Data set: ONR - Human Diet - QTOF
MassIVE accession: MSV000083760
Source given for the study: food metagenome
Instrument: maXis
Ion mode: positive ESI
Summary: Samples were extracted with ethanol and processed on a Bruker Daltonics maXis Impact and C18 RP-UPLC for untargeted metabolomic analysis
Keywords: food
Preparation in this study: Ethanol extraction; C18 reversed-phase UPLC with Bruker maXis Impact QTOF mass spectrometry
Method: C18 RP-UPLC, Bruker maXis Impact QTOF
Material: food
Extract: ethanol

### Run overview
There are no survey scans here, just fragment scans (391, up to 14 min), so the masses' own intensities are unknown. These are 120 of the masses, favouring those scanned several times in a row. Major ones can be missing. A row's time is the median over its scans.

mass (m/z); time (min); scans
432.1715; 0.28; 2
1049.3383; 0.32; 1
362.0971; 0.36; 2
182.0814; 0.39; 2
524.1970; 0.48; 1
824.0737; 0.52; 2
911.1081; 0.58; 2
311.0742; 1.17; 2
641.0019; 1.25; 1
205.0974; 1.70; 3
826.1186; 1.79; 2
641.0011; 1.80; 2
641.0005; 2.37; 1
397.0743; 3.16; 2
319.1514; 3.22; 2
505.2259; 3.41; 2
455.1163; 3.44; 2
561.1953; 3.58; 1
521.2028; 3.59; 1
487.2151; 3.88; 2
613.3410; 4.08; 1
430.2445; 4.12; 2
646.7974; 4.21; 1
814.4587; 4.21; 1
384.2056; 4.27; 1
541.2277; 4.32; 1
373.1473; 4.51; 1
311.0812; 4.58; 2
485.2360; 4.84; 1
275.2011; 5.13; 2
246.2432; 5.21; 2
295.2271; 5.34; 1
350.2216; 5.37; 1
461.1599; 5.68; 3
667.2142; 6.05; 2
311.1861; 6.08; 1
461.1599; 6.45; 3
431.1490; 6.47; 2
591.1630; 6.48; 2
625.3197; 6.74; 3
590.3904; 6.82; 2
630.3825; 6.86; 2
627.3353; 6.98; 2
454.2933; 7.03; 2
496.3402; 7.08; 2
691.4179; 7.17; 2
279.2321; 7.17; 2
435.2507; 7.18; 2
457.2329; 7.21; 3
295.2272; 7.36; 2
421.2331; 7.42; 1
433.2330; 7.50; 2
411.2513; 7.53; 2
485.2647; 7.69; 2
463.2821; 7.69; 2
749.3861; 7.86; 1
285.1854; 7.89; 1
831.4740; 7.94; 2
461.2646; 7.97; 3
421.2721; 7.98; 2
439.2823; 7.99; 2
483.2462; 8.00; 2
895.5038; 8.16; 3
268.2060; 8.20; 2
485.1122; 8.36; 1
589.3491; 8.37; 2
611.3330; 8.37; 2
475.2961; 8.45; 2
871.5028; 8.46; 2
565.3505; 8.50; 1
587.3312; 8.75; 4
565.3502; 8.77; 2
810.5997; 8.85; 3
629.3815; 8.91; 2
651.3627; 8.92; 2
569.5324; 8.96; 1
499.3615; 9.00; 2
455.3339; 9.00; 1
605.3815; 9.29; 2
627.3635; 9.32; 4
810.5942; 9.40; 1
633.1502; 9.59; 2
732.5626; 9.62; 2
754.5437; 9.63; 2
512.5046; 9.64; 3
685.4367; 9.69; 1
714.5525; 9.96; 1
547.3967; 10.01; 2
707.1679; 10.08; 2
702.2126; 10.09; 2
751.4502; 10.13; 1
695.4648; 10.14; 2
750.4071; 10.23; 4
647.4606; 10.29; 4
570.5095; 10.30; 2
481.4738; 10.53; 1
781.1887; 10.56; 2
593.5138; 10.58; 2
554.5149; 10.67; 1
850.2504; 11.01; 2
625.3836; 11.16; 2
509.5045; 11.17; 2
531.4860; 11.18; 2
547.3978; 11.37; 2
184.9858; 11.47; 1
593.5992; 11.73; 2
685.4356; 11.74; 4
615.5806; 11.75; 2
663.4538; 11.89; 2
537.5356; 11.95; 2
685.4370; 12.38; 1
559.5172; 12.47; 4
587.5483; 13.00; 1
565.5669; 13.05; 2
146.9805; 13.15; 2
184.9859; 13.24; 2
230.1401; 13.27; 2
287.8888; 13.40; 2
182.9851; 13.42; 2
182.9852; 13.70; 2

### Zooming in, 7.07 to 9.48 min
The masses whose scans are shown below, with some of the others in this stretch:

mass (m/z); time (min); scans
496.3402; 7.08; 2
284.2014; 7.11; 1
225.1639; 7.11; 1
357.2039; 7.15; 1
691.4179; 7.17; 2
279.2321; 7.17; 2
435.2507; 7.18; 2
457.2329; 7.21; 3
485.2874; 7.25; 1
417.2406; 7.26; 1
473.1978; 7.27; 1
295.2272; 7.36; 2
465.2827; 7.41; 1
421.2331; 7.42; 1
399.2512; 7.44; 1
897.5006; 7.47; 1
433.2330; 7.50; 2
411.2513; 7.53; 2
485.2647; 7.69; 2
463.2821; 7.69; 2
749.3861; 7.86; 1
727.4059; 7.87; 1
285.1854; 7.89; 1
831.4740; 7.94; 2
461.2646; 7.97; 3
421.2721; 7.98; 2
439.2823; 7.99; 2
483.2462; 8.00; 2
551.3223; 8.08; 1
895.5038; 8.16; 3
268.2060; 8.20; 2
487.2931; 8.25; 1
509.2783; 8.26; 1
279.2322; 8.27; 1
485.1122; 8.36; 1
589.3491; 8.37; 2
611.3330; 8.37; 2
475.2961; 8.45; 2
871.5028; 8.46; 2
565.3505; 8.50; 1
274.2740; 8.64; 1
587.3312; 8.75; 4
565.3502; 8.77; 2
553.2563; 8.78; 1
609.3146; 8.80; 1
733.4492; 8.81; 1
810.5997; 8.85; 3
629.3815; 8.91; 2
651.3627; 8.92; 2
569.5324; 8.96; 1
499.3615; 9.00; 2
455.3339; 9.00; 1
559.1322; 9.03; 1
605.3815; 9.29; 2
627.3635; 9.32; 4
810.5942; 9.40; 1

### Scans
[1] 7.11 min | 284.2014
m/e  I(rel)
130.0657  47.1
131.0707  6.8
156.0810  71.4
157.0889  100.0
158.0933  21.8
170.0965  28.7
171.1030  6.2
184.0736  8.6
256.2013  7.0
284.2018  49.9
Ion C19H26NO+, likely [M+H]+ of C19H25NO; structure open.
Peaks:
- 284.2018 = precursor
- 170.0965 = C12H12N+
- 157.0889 = C11H11N+•
- 156.0810 = C11H10N+
- 130.0657 = C9H8N+

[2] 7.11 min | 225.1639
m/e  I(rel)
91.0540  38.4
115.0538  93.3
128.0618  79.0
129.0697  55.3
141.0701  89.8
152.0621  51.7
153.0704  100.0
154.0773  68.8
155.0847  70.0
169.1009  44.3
Ion formula C17H21+; adduct and structure open.
Peaks:
- 169.1009 = C13H13+
- 154.0773 = C12H10+•
- 153.0704 = C12H9+
- 141.0701 = C11H9+
- 129.0697 = C10H9+
- 128.0618 = C10H8+•
- 115.0538 = C9H7+
- 91.0540 = C7H7+

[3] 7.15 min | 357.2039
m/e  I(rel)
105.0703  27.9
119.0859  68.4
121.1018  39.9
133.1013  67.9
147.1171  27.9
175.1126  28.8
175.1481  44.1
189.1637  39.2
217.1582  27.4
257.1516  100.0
Ion C20H30NaO4+, likely [M+Na]+ of C20H30O4; structure open.
Structure candidates for C20H30O4 [M+Na]+, most likely first:
- Crispanone, CC=C(C)C(=O)OC1C=C(C)CCC2(O)C(C(C)C)CC(=O)C12C 18%
- Lapidine, CC=C(C)C(=O)OC1CC(C)=CC(=O)C2(C)CCC(O)(C(C)C)C12 9%
- not listed 73%
Peaks:
- 257.1516 = C15H22NaO2+
- 189.1637 = C14H21+
- 175.1481 = C13H19+
- 175.1126 = C12H15O+
- 147.1171 = C11H15+
- 133.1013 = C10H13+
- 121.1018 = C9H13+
- 119.0859 = C9H11+
- 105.0703 = C8H9+

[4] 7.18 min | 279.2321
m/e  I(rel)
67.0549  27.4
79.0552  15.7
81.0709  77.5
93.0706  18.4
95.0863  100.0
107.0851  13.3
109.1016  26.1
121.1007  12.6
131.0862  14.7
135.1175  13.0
Ion formula C18H31O2+; adduct and structure open.
Peaks:
- 135.1175 = C10H15+
- 131.0862 = C10H11+
- 121.1007 = C9H13+
- 109.1016 = C8H13+
- 107.0851 = C8H11+
- 95.0863 = C7H11+
- 93.0706 = C7H9+
- 81.0709 = C6H9+
- 79.0552 = C6H7+
- 67.0549 = C5H7+

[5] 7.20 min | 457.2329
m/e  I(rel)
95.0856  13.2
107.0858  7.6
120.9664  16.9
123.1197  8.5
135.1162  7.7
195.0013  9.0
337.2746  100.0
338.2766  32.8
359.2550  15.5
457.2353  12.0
Ion formula C21H39NaO7P+; adduct and structure open. This scan alone may not settle the call.

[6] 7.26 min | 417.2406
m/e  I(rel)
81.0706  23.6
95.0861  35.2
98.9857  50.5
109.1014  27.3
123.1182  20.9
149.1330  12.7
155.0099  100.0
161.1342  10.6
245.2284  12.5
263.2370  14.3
Tentative composition C21H38O6P+. Another ion of the same compound would help confirm this.

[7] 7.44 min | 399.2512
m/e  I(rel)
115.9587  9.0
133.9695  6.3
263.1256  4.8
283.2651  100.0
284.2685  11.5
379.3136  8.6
Ion formula C18H40O7P+; adduct and structure open. This scan alone may not settle the call. Much of the strong signal is not assigned to this ion.

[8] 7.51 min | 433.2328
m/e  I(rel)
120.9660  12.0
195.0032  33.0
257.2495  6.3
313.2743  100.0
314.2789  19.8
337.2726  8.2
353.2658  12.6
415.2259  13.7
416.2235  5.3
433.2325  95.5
Ion formula C19H39NaO7P+; adduct and structure open.

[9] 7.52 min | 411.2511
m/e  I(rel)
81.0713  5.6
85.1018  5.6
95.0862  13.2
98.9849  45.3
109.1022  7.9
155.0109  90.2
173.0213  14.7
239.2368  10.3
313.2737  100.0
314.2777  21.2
Likely the lipid LPA 16:0 (C19H39O7P, [M+H]+).
Peaks:
- 313.2737 = C19H37O3+
- 239.2368 = C16H31O+
- 173.0213 = C3H10O6P+
- 155.0109 = C3H8O5P+
- 109.1022 = C8H13+
- 98.9849 = H4O4P+
- 95.0862 = C7H11+
- 85.1018 = C6H13+

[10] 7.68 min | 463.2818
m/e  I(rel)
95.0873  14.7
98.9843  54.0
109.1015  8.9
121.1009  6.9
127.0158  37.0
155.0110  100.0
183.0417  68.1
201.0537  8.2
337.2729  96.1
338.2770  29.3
[M+H]+ of C23H43O7P; a weak lead is CCCCCC=CCC=CCCCCCCCC(=O)OCC(O)COP(=O)(O)OCC or something close to it.
Structure candidates for C23H43O7P [M+H]+, most likely first:
- CCCCCC=CCC=CCCCCCCCC(=O)OCC(O)COP(=O)(O)OCC 41%
- CCCCCC=CCC=CCCCCCCCC(=O)OC(CO)COP(=O)(O)OCC (in silico) 5%
- not listed 54%
Peaks:
- 201.0537 = C5H14O6P+
- 183.0417 = C5H12O5P+
- 155.0110 = C3H8O5P+
- 127.0158 = C2H8O4P+
- 121.1009 = C9H13+
- 109.1015 = C8H13+
- 98.9843 = H4O4P+

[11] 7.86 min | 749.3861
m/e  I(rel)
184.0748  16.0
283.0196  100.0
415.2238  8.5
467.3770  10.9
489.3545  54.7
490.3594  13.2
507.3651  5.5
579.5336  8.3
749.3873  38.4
A weak lead: PI 25:1;O, C34H63O14P, [M+Na]+.
Peaks:
- 749.3873 = precursor
- 415.2238 = C19H37NaO6P+
- 283.0196 = C6H13NaO9P+

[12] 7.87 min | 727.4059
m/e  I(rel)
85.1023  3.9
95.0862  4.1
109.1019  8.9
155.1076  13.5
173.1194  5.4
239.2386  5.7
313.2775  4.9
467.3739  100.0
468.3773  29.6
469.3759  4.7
Elutes with scan 11, and the two masses fit one molecule, C34H63O14P, as [M+Na]+ there and [M+H]+ here. Likely the lipid PI 25:1;O (C34H63O14P, [M+H]+).
Peaks:
- 467.3739 = C28H51O5+
- 239.2386 = C16H31O+
- 155.1076 = C9H15O2+
- 109.1019 = C8H13+
- 95.0862 = C7H11+

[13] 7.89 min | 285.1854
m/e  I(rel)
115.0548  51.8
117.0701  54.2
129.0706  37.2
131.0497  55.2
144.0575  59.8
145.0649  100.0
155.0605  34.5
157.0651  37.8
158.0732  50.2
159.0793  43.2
Ion formula C19H25O2+; adduct and structure open.
Peaks:
- 158.0732 = C11H10O+•
- 157.0651 = C11H9O+
- 145.0649 = C10H9O+
- 144.0575 = C10H8O+•
- 131.0497 = C9H7O+
- 129.0706 = C10H9+
- 117.0701 = C9H9+
- 115.0548 = C9H7+

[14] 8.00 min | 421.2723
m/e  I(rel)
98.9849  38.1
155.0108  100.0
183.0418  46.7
Tentative composition C21H42O6P+.
Peaks:
- 183.0418 = C5H12O5P+
- 155.0108 = C3H8O5P+
- 98.9849 = H4O4P+

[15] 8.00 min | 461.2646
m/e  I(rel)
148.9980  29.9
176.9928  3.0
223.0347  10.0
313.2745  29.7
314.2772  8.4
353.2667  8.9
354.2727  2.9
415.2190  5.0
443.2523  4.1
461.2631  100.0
[M+Na]+ of C21H43O7P; a weak lead is CCCCCCCCCCCCCCCC(=O)OCC(O)COP(=O)(O)OCC or something close to it.
Peaks:
- 461.2631 = precursor
- 353.2667 = C19H38NaO4+
- 313.2745 = C19H37O3+
- 223.0347 = C5H13NaO6P+
- 176.9928 = C3H7NaO5P+
- 148.9980 = C2H7NaO4P+

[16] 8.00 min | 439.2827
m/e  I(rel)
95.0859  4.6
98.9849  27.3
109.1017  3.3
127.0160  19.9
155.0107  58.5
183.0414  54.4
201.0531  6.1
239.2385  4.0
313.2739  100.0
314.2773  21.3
Appears at about the same time as scan 15, and the two masses fit one molecule, C21H43O7P, as [M+Na]+ there and [M+H]+ here. [M+H]+ of C21H43O7P; a weak lead is CCCCCCCCCCCCCCCC(=O)OCC(O)COP(=O)(O)OCC or something close to it.
Peaks:
- 313.2739 = C19H37O3+
- 201.0531 = C5H14O6P+
- 183.0414 = C5H12O5P+
- 155.0107 = C3H8O5P+
- 127.0160 = C2H8O4P+
- 98.9849 = H4O4P+
- 95.0859 = C7H11+

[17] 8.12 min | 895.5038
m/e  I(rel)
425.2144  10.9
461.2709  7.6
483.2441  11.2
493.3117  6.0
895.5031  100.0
Tentative composition C46H72N4NaO12+.
Peaks:
- 895.5031 = precursor
- 493.3117 = C21H46N2NaO9+
- 425.2144 = C17H33N2O10+

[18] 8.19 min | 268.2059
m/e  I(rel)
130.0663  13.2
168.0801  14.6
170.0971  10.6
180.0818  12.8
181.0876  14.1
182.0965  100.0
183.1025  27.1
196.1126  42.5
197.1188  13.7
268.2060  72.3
Ion C19H26N+, likely [M+H]+ of C19H25N; structure open.
Peaks:
- 268.2060 = precursor
- 196.1126 = C14H14N+
- 182.0965 = C13H12N+
- 170.0971 = C12H12N+
- 130.0663 = C9H8N+

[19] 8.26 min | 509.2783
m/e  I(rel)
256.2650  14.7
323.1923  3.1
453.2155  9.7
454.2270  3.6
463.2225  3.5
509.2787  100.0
Tentative composition C29H43NaO4P+. Another ion of the same compound would help confirm this.

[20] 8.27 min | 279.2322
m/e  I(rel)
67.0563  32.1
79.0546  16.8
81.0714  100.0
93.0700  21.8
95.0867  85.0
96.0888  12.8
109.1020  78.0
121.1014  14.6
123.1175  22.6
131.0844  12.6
Ion formula C18H31O2+; adduct and structure open.
Peaks:
- 123.1175 = C9H15+
- 121.1014 = C9H13+
- 109.1020 = C8H13+
- 95.0867 = C7H11+
- 93.0700 = C7H9+
- 79.0546 = C6H7+

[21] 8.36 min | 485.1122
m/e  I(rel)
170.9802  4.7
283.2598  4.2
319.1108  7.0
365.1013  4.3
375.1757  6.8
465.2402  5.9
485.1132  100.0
Ion formula C23H21F3N2NaO3S+; adduct and structure open. Another ion of the same compound would help confirm this.

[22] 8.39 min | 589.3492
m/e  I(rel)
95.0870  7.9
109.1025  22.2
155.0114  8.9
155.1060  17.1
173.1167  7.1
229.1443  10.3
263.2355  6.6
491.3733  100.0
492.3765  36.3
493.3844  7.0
A weak lead: PA 27:3;O, C30H53O9P, [M+H]+.
Peaks:
- 491.3733 = C30H51O5+
- 229.1443 = C12H21O4+
- 155.0114 = C3H8O5P+
- 109.1025 = C8H13+

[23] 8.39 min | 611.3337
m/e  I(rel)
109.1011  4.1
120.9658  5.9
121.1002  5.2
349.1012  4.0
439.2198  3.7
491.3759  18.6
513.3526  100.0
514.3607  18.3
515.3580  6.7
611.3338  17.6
Appears at about the same time as scan 22, and the two masses fit one molecule, C30H53O9P, as [M+H]+ there and [M+Na]+ here. So this ion is probably C30H53NaO9P+.

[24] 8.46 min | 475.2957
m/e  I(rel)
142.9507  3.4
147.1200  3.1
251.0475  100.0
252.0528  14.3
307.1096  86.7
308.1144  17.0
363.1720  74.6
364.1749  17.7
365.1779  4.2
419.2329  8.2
Ion C28H44O4P+, likely [M+H]+ of C28H43O4P; structure open. Class: Organic phosphoric acids and derivatives.
Peaks:
- 363.1720 = C20H28O4P+
- 307.1096 = C16H20O4P+
- 251.0475 = C12H12O4P+

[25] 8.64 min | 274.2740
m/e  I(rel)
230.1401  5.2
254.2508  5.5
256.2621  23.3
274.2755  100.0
Tentative composition C16H36NO2+.

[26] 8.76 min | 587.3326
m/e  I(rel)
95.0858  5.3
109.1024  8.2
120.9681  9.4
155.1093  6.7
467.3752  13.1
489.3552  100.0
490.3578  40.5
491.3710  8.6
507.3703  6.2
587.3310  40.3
Likely the lipid PA 25:1;O (C28H53O9P, [M+Na]+).
Peaks:
- 587.3310 = precursor
- 491.3710 = C28H52NaO5+
- 489.3552 = C28H50NaO5+
- 120.9681 = C2H2O4P+
- 109.1024 = C8H13+
- 95.0858 = C7H11+

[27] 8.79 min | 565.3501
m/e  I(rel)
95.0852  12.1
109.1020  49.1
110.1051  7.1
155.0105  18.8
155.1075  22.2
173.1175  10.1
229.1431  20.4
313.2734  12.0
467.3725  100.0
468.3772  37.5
Elutes with scan 26, and the two masses fit one molecule, C28H53O9P, as [M+Na]+ there and [M+H]+ here. That would make the ion C28H54O9P+.

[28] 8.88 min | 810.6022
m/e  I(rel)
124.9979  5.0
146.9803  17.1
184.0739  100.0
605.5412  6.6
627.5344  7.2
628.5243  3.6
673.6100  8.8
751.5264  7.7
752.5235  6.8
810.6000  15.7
Ion formula C44H86NNaO8P+; adduct and structure open.
Peaks:
- 810.6000 = precursor
- 752.5235 = C40H76NNaO8P+
- 751.5264 = C41H77NaO8P+
- 627.5344 = C39H72NaO4+

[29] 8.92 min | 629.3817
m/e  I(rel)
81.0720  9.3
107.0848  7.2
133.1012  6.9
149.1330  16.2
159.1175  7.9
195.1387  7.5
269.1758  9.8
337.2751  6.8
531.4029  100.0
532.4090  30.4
Ion formula C33H58O9P+; adduct and structure open.

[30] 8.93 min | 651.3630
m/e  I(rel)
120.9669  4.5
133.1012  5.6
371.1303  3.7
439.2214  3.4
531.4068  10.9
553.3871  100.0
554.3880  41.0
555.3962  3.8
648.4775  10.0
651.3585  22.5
A weak lead: PA 30:4;O, C33H57O9P, [M+Na]+.
Peaks:
- 651.3585 = precursor
- 553.3871 = C33H54NaO5+
- 133.1012 = C10H13+

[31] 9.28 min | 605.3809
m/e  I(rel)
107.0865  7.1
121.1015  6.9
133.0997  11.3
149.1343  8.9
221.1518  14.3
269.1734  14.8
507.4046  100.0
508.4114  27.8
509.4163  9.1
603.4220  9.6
Likely the lipid PA 28:2;O (C31H57O9P, [M+H]+).
Peaks:
- 507.4046 = C31H55O5+
- 121.1015 = C9H13+
- 107.0865 = C8H11+

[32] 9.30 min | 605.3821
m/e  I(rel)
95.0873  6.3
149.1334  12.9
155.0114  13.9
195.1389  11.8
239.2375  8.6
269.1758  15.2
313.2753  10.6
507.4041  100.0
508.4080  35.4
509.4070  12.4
Tentative composition C31H58O9P+.

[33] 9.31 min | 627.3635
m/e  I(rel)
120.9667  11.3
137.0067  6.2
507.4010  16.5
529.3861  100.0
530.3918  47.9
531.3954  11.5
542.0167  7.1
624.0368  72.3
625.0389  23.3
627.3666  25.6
Elutes with scan 31, and the two masses fit one molecule, C31H57O9P, as [M+H]+ there and [M+Na]+ here. That would make the ion C31H57NaO9P+.

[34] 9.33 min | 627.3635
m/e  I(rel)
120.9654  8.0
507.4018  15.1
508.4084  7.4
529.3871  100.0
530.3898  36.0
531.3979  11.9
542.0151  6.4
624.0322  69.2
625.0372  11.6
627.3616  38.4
Comes out with scan 31, and the two masses fit one molecule, C31H57O9P, as [M+H]+ there and [M+Na]+ here. Likely the lipid PA 28:2;O (C31H57O9P, [M+Na]+).

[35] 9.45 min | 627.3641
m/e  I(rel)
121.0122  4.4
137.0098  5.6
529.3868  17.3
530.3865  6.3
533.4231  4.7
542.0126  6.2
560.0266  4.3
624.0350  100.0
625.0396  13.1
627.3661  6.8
Appears at about the same time as scan 31, and together they fit one molecule, C31H57O9P, as [M+H]+ there and [M+Na]+ here. So this ion is probably C31H57NaO9P+.

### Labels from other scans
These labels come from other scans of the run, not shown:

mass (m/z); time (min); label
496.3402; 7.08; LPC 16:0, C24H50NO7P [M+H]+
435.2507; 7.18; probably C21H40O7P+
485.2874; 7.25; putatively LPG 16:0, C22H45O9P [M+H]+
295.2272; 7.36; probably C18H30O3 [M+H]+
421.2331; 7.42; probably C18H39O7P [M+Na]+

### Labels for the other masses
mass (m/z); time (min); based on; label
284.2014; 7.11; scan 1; probably C19H25NO [M+H]+
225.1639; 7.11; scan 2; C17H21+
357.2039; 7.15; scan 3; probably C20H30O4 [M+Na]+
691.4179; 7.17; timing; probably [2M+Na]+ of the molecule that gives 357.2039 (C20H30O4)
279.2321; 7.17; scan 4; C18H31O2+
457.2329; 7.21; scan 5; probably C21H39NaO7P+
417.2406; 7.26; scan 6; tentatively C21H38O6P+
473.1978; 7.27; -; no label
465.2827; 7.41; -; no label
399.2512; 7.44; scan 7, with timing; probably [M+H]+ of the molecule that gives 421.2331 (C18H39O7P)
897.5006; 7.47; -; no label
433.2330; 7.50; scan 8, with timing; probably [M+Na]+ of the molecule that gives 411.2513 (likely LPA 16:0)
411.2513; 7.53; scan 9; likely LPA 16:0, C19H39O7P [M+H]+
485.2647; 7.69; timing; probably [M+Na]+ of the molecule that gives 463.2821 (tentatively CCCCCC=CCC=CCCCCCCCC(=O)OCC(O)COP(=O)(O)OCC or an isomer)
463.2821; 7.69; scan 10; tentatively CCCCCC=CCC=CCCCCCCCC(=O)OCC(O)COP(=O)(O)OCC or an isomer, C23H43O7P [M+H]+
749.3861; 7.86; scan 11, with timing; probably [M+Na]+ of the molecule that gives 727.4059 (likely PI 25:1;O)
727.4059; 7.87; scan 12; likely PI 25:1;O, C34H63O14P [M+H]+
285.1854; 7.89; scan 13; C19H25O2+
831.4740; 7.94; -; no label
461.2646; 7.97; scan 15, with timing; probably [M+Na]+ of the molecule that gives 439.2823 (tentatively CCCCCCCCCCCCCCCC(=O)OCC(O)COP(=O)(O)OCC or an isomer)
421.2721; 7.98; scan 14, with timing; probably [M+H-H2O]+ of the molecule that gives 439.2823 (tentatively CCCCCCCCCCCCCCCC(=O)OCC(O)COP(=O)(O)OCC or an isomer)
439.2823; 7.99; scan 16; tentatively CCCCCCCCCCCCCCCC(=O)OCC(O)COP(=O)(O)OCC or an isomer, C21H43O7P [M+H]+
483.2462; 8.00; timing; probably [M+2Na-H]+ of the molecule that gives 439.2823 (tentatively CCCCCCCCCCCCCCCC(=O)OCC(O)COP(=O)(O)OCC or an isomer)
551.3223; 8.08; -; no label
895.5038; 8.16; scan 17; tentatively C46H72N4NaO12+
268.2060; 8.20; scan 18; probably C19H25N [M+H]+
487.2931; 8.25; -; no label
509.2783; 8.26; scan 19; tentatively C29H43NaO4P+
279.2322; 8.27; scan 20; C18H31O2+
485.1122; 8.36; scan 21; probably C23H21F3N2NaO3S+
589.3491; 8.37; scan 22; tentatively PA 27:3;O, C30H53O9P [M+H]+
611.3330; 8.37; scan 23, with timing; probably [M+Na]+ of the molecule that gives 589.3491 (tentatively PA 27:3;O)
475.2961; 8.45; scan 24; probably C28H43O4P [M+H]+
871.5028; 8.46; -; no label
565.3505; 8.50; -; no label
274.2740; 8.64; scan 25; tentatively C16H36NO2+
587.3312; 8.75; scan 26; likely PA 25:1;O, C28H53O9P [M+Na]+
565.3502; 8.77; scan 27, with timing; probably [M+H]+ of the molecule that gives 587.3312 (likely PA 25:1;O)
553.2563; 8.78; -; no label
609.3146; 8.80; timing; probably [M+2Na-H]+ of the molecule that gives 587.3312 (likely PA 25:1;O)
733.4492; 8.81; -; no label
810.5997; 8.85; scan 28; C44H86NNaO8P+
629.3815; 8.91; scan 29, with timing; probably [M+H]+ of the molecule that gives 651.3627 (tentatively PA 30:4;O)
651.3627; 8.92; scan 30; tentatively PA 30:4;O, C33H57O9P [M+Na]+
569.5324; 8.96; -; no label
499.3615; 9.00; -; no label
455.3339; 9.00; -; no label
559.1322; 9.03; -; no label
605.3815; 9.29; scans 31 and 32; likely PA 28:2;O, C31H57O9P [M+H]+
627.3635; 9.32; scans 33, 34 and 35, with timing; probably [M+Na]+ of the molecule that gives 605.3815 (likely PA 28:2;O)
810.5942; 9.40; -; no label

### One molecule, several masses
- At 7.15 min, 2 masses probably come from one molecule, C20H30O4: 357.2039 [M+Na]+ and 691.4179 [2M+Na]+.
- At 7.42 min, 2 masses probably come from one molecule, C18H39O7P: 421.2331 [M+Na]+ and 399.2512 [M+H]+.
- At 7.53 min, 2 masses probably come from one molecule, likely LPA 16:0 (C19H39O7P): 411.2513 [M+H]+ and 433.2330 [M+Na]+.
- At 7.69 min, 2 masses probably come from one molecule, tentatively CCCCCC=CCC=CCCCCCCCC(=O)OCC(O)COP(=O)(O)OCC or an isomer (C23H43O7P): 463.2821 [M+H]+ and 485.2647 [M+Na]+.
- At 7.87 min, 2 masses probably come from one molecule, likely PI 25:1;O (C34H63O14P): 727.4059 [M+H]+ and 749.3861 [M+Na]+.
- At 7.99 min, 4 masses probably come from one molecule, tentatively CCCCCCCCCCCCCCCC(=O)OCC(O)COP(=O)(O)OCC or an isomer (C21H43O7P): 439.2823 [M+H]+, 461.2646 [M+Na]+, 421.2721 [M+H-H2O]+ and 483.2462 [M+2Na-H]+.
- At 8.37 min, 2 masses probably come from one molecule, tentatively PA 27:3;O (C30H53O9P): 589.3491 [M+H]+ and 611.3330 [M+Na]+.
- At 8.75 min, 3 masses probably come from one molecule, likely PA 25:1;O (C28H53O9P): 587.3312 [M+Na]+, 565.3502 [M+H]+ and 609.3146 [M+2Na-H]+.
- At 8.92 min, 2 masses probably come from one molecule, tentatively PA 30:4;O (C33H57O9P): 651.3627 [M+Na]+ and 629.3815 [M+H]+.
- At 9.29 min, 2 masses probably come from one molecule, likely PA 28:2;O (C31H57O9P): 605.3815 [M+H]+ and 627.3635 [M+Na]+.